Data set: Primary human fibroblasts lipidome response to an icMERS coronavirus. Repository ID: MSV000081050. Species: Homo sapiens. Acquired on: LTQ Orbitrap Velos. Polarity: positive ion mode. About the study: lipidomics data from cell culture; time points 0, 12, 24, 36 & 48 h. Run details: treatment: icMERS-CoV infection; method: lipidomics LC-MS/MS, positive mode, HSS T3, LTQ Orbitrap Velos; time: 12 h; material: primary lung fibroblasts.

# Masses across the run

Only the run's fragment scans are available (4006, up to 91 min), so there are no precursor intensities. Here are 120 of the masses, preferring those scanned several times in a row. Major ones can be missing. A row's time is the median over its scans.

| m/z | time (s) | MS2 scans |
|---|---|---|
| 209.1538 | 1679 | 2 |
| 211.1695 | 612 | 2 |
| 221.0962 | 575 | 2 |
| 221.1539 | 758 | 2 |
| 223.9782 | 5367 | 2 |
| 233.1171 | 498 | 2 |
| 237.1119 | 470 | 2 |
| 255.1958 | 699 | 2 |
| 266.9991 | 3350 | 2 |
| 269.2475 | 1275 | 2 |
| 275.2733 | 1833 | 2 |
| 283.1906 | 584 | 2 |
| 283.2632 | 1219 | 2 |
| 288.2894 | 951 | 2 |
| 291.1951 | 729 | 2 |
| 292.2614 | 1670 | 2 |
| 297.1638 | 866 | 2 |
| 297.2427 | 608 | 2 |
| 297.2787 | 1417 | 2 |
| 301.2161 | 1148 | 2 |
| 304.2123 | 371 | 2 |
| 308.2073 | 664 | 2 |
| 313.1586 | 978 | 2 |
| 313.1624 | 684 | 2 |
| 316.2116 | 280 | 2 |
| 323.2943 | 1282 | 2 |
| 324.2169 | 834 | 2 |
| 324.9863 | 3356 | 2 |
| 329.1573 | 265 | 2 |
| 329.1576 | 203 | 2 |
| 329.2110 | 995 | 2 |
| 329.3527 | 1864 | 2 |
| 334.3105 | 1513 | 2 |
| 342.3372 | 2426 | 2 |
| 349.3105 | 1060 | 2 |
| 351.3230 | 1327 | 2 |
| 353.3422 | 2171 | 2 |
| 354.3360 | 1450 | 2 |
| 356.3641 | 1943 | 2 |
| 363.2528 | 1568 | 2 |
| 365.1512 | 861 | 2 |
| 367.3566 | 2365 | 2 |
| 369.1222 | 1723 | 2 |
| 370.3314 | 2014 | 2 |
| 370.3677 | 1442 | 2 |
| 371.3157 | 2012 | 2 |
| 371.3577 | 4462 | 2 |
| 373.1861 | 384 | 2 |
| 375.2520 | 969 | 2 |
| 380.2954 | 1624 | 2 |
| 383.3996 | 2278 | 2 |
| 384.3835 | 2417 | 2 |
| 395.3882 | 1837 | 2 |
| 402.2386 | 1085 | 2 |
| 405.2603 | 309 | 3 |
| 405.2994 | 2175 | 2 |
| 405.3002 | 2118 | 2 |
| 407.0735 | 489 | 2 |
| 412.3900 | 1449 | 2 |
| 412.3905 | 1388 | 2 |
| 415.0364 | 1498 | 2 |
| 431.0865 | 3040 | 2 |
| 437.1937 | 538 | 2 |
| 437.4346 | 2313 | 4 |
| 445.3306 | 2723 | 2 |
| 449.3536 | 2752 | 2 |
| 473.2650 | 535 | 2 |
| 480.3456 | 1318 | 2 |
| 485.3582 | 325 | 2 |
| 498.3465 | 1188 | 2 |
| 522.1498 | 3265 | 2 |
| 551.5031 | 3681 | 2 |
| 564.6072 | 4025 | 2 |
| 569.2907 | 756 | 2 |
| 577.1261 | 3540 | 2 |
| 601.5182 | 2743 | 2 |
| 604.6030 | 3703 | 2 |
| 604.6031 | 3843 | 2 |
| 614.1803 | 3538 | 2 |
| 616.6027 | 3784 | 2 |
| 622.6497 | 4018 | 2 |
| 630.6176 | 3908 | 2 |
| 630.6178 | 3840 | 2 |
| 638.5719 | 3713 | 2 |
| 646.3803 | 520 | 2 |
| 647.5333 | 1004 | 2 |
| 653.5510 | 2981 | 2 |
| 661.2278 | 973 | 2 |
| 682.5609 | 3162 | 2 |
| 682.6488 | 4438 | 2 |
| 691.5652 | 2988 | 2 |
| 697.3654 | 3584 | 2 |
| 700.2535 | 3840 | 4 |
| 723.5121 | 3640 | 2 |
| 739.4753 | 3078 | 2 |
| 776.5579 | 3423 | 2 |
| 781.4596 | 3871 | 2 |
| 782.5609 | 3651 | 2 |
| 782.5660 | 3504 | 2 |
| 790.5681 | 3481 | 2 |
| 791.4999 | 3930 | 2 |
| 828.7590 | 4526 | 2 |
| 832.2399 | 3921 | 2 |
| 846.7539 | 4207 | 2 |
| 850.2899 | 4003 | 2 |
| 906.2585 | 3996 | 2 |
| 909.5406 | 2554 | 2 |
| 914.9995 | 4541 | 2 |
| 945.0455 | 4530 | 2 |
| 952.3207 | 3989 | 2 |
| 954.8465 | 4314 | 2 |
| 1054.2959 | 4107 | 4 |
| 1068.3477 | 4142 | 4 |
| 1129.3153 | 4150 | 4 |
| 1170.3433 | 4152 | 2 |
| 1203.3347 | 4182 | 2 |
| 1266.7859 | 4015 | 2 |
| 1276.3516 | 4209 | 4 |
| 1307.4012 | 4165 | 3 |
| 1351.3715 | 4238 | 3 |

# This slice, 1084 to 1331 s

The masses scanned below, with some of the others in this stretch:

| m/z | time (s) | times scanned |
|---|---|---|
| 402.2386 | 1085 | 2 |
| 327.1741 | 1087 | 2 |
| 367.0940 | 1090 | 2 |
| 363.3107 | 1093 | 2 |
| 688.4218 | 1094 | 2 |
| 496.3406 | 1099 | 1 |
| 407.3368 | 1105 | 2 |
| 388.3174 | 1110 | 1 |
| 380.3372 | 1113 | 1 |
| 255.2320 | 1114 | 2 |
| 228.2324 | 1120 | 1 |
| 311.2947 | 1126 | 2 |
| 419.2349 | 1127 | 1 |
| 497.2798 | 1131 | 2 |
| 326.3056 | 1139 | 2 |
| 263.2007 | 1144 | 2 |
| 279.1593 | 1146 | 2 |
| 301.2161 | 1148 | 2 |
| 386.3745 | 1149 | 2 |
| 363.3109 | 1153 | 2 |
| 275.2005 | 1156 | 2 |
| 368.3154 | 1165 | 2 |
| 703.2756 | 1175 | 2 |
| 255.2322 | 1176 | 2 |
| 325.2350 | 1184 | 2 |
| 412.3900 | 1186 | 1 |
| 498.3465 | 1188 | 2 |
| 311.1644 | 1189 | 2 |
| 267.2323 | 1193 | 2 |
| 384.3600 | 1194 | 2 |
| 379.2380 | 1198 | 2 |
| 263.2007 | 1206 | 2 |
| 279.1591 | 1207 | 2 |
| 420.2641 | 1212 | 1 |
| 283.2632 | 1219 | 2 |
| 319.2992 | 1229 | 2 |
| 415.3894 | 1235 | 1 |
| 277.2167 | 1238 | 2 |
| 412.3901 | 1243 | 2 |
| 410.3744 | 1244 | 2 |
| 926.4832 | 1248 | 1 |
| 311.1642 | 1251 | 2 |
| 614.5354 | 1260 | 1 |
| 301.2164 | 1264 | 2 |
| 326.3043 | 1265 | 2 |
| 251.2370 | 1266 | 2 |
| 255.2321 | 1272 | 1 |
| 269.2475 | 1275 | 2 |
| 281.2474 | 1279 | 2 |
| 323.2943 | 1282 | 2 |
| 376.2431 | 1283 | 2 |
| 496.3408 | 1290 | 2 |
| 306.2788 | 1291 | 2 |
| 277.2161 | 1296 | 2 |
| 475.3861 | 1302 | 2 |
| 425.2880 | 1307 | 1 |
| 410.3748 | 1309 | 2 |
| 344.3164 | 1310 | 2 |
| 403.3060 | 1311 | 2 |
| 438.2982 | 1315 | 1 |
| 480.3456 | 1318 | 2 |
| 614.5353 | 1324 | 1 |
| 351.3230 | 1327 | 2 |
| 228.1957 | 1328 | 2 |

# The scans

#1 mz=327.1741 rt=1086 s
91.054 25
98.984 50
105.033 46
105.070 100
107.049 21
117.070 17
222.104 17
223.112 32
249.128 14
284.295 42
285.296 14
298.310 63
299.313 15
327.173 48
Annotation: Neutral losses: C6H6 to 249.128. By mass alone: 117.070 C9H9+, 107.049 C7H7O+, 105.070 C8H9+, 91.054 C7H7+.

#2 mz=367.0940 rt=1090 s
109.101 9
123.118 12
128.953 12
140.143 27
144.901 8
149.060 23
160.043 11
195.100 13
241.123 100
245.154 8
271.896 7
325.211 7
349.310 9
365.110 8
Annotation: By mass alone: 140.143 C9H18N+, 109.101 C8H13+.

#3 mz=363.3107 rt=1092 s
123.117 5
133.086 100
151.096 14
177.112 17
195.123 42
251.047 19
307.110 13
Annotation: Ion C20H43O5+, likely [M+H]+ of C20H42O5; structure open. Likely class: Organooxygen compounds.

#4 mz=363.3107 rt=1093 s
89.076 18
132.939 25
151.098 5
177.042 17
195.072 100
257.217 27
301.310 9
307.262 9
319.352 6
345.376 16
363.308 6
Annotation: Composition C20H43O5+; not identified further. A better scan would help confirm this. Much of the strong signal is not assigned to this ion.

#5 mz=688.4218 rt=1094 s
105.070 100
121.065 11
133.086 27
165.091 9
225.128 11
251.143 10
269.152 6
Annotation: By mass alone: 165.091 C10H13O2+, 133.086 C6H13O3+, 121.065 C8H9O+, 105.070 C8H9+. Formula candidates: C42H58NO7+ 0.20.

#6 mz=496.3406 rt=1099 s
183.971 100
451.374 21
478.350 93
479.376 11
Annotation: Tentative composition C24H51NO7P+. A better scan would help confirm this. Much of the strong signal is not assigned to this ion.

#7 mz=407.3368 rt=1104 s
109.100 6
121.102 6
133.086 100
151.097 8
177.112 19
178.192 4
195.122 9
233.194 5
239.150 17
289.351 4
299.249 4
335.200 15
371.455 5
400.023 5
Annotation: Ion C22H47O6+, likely [M+H]+ of C22H46O6; structure open.

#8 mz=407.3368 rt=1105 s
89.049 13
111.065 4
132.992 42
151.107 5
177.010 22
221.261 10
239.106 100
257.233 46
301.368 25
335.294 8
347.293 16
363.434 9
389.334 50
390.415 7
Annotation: Composition C22H47O6+; not identified further. A better scan would help confirm this. Much of the strong signal is not assigned to this ion.

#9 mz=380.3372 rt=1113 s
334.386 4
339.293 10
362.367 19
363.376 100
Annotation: Tentative composition C20H46NO5+. This ion alone may not settle the call. Much of the strong signal is not assigned to this ion.

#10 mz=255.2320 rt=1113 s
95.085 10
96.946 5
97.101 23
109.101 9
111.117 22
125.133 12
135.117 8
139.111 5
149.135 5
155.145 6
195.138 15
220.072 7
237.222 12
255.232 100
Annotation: Neutral losses: H2O to 237.222. Ion C16H31O2+, likely [M+H]+ of C16H30O2; structure open.

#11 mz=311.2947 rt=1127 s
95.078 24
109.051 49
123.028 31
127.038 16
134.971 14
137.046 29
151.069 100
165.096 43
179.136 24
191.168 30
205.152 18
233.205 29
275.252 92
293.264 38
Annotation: Tentative composition C20H39O2+. Much of the strong signal is not assigned to this ion.

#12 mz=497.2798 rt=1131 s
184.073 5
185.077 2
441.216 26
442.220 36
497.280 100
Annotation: Neutral losses: C4H8 to 441.216. Composition C28H43NaO4P+; not identified further. This ion alone may not settle the call.

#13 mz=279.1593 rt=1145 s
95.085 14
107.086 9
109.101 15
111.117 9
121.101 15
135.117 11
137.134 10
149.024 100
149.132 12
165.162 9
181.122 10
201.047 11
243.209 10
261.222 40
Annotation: Ion C16H23O4+, likely [M+H]+ of C16H22O4; structure open. Likely class: Benzene and substituted derivatives.
Possible structures for C16H22O4 [M+H]+ (probability):
- Dibutyl phthalate, CCCCOC(=O)c1ccccc1C(=O)OCCCC, p=0.13
- Diisobutyl phthalate, CC(C)COC(=O)c1ccccc1C(=O)OCC(C)C, p=0.03
- not listed, p=0.84

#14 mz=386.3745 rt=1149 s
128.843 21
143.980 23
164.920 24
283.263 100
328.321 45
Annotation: Formula candidates: C22H48N3O2+ 0.17.

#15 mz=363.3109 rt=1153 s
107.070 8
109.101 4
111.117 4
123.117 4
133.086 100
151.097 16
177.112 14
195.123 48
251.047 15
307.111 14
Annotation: Ion C20H43O5+, likely [M+H]+ of C20H42O5; structure open. Likely class: Organooxygen compounds.

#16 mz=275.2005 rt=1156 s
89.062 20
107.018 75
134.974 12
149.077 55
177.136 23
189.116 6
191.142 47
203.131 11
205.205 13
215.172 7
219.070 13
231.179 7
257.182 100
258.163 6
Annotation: Composition C18H27O2+; not identified further. A better scan would help confirm this. Much of the strong signal is not assigned to this ion.

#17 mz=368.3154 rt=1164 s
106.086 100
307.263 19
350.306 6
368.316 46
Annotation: Tentatively the lipid FA 18:2 amide of diethanolamine (C22H41NO3, [M+H]+).

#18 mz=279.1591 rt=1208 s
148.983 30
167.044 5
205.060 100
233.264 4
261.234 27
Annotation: Composition C16H23O4+; not identified further. A better scan would help confirm this. Much of the strong signal is not assigned to this ion.

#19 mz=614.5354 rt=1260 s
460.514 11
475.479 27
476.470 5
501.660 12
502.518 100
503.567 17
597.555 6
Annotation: Likely inorganic or metal-containing ion.

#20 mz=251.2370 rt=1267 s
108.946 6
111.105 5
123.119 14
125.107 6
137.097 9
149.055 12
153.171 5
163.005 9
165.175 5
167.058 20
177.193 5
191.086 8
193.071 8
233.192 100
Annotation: Composition C17H31O+; not identified further. A better scan would help confirm this. Much of the strong signal is not assigned to this ion.

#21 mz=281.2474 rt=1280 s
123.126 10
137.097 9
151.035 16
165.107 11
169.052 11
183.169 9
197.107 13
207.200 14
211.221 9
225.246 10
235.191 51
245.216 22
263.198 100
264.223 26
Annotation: Composition C18H33O2+; not identified further. A better scan would help confirm this. Much of the strong signal is not assigned to this ion.

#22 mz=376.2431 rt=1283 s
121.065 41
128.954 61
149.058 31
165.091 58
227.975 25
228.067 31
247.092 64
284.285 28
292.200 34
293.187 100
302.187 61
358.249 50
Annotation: By mass alone: 165.091 C10H13O2+, 121.065 C8H9O+.

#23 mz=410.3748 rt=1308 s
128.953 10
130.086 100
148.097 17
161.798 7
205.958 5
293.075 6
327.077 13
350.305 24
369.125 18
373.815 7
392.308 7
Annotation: By mass alone: 148.097 C6H14NO3+, 130.086 C6H12NO2+.

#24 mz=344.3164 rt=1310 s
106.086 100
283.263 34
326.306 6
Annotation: [M+H]+ of C20H41NO3; probably N,N-bis(2-hydroxyethyl)hexadecanamide, CCCCCCCCCCCCCCCC(=O)N(CCO)CCO or a near isomer.

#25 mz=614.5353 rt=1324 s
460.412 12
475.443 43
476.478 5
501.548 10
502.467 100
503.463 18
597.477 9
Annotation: Tentative composition C36H72NO6+. A better scan would help confirm this. Much of the strong signal is not assigned to this ion.

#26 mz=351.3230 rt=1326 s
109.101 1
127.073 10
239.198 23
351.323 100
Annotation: Ion C19H39N6+, likely [M+H]+ of C19H38N6; structure open.
Possible structures for C19H38N6 [M+H]+ (probability):
- CC(C)(C)CC(C)(C)Nc1nc(N)nc(NC(C)(C)CC(C)(C)C)n1 (in silico), p=0.18
- not listed, p=0.82

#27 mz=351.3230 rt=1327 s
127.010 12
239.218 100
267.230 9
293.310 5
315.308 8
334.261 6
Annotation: Tentative composition C19H39N6+. A better scan would help confirm this. Much of the strong signal is not assigned to this ion.

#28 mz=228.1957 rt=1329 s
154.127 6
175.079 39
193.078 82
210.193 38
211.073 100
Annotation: Composition C13H26NO2+; not identified further. A better scan would help confirm this. Much of the strong signal is not assigned to this ion.

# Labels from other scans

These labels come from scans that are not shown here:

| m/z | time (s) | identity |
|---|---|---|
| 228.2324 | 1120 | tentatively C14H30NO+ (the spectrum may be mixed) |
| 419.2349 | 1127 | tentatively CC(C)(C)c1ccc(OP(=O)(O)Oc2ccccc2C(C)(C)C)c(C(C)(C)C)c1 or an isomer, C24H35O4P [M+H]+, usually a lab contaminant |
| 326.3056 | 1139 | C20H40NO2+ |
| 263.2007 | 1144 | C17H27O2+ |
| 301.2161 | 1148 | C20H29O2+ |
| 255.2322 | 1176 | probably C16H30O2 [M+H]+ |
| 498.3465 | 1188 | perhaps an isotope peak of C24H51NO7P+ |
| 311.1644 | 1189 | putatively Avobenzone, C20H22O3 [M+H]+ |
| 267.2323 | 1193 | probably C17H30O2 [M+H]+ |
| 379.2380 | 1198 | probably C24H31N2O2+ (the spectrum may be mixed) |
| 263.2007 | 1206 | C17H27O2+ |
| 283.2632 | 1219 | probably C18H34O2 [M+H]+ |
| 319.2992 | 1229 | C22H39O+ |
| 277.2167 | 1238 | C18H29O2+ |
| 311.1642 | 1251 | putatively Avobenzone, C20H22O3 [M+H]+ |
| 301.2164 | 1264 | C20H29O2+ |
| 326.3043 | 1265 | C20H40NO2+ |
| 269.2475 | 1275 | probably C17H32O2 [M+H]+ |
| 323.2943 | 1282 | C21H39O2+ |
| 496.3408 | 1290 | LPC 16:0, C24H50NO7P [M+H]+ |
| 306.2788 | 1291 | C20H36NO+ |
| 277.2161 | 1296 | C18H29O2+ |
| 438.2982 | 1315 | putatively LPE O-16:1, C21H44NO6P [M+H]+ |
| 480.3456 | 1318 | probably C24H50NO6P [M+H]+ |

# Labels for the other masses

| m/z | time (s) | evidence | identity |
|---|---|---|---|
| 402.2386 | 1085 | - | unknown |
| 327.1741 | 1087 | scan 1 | unknown |
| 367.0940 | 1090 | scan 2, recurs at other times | unknown (perhaps background, or a peak's tail) |
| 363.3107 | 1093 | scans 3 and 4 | probably C20H42O5 [M+H]+ |
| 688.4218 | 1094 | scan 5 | unknown |
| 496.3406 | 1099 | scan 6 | tentatively C24H51NO7P+ (the spectrum may be mixed) |
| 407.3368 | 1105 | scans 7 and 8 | probably C22H46O6 [M+H]+ |
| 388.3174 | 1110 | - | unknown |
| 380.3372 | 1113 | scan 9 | tentatively C20H46NO5+ (the spectrum may be mixed) |
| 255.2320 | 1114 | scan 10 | probably C16H30O2 [M+H]+ |
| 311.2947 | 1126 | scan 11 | tentatively C20H39O2+ (the spectrum may be mixed) |
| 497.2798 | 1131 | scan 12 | probably C28H43NaO4P+ |
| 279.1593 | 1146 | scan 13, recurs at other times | probably C16H22O4 [M+H]+ (perhaps background, or a peak's tail) |
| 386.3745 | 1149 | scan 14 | unknown |
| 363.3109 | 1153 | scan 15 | probably C20H42O5 [M+H]+ |
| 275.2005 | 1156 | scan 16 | probably C18H27O2+ (the spectrum may be mixed) |
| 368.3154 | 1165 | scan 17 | tentatively FA 18:2 amide of diethanolamine, C22H41NO3 [M+H]+, usually a lab contaminant |
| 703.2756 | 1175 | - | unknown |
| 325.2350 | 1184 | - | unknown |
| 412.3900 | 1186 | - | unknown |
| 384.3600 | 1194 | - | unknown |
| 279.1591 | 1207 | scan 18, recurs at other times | probably C16H23O4+ (the spectrum may be mixed) (perhaps background, or a peak's tail) |
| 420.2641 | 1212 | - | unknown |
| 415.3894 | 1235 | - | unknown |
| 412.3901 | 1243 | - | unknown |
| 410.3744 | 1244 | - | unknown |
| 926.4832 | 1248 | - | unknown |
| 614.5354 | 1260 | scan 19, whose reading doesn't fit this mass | unknown |
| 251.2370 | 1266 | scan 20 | probably C17H31O+ (the spectrum may be mixed) |
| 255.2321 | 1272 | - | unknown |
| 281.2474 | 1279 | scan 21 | probably C18H33O2+ (the spectrum may be mixed) |
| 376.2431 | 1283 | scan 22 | unknown |
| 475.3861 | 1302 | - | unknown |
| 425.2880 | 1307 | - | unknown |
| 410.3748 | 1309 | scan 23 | unknown |
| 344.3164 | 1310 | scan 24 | likely N,N-bis(2-hydroxyethyl)hexadecanamide or an isomer, C20H41NO3 [M+H]+, usually a lab contaminant |
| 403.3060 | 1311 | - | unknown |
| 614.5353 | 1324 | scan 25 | tentatively C36H72NO6+ (the spectrum may be mixed) |
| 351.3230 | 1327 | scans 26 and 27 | probably C19H38N6 [M+H]+ |
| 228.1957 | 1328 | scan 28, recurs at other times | probably C13H26NO2+ (the spectrum may be mixed) (perhaps background, or a peak's tail) |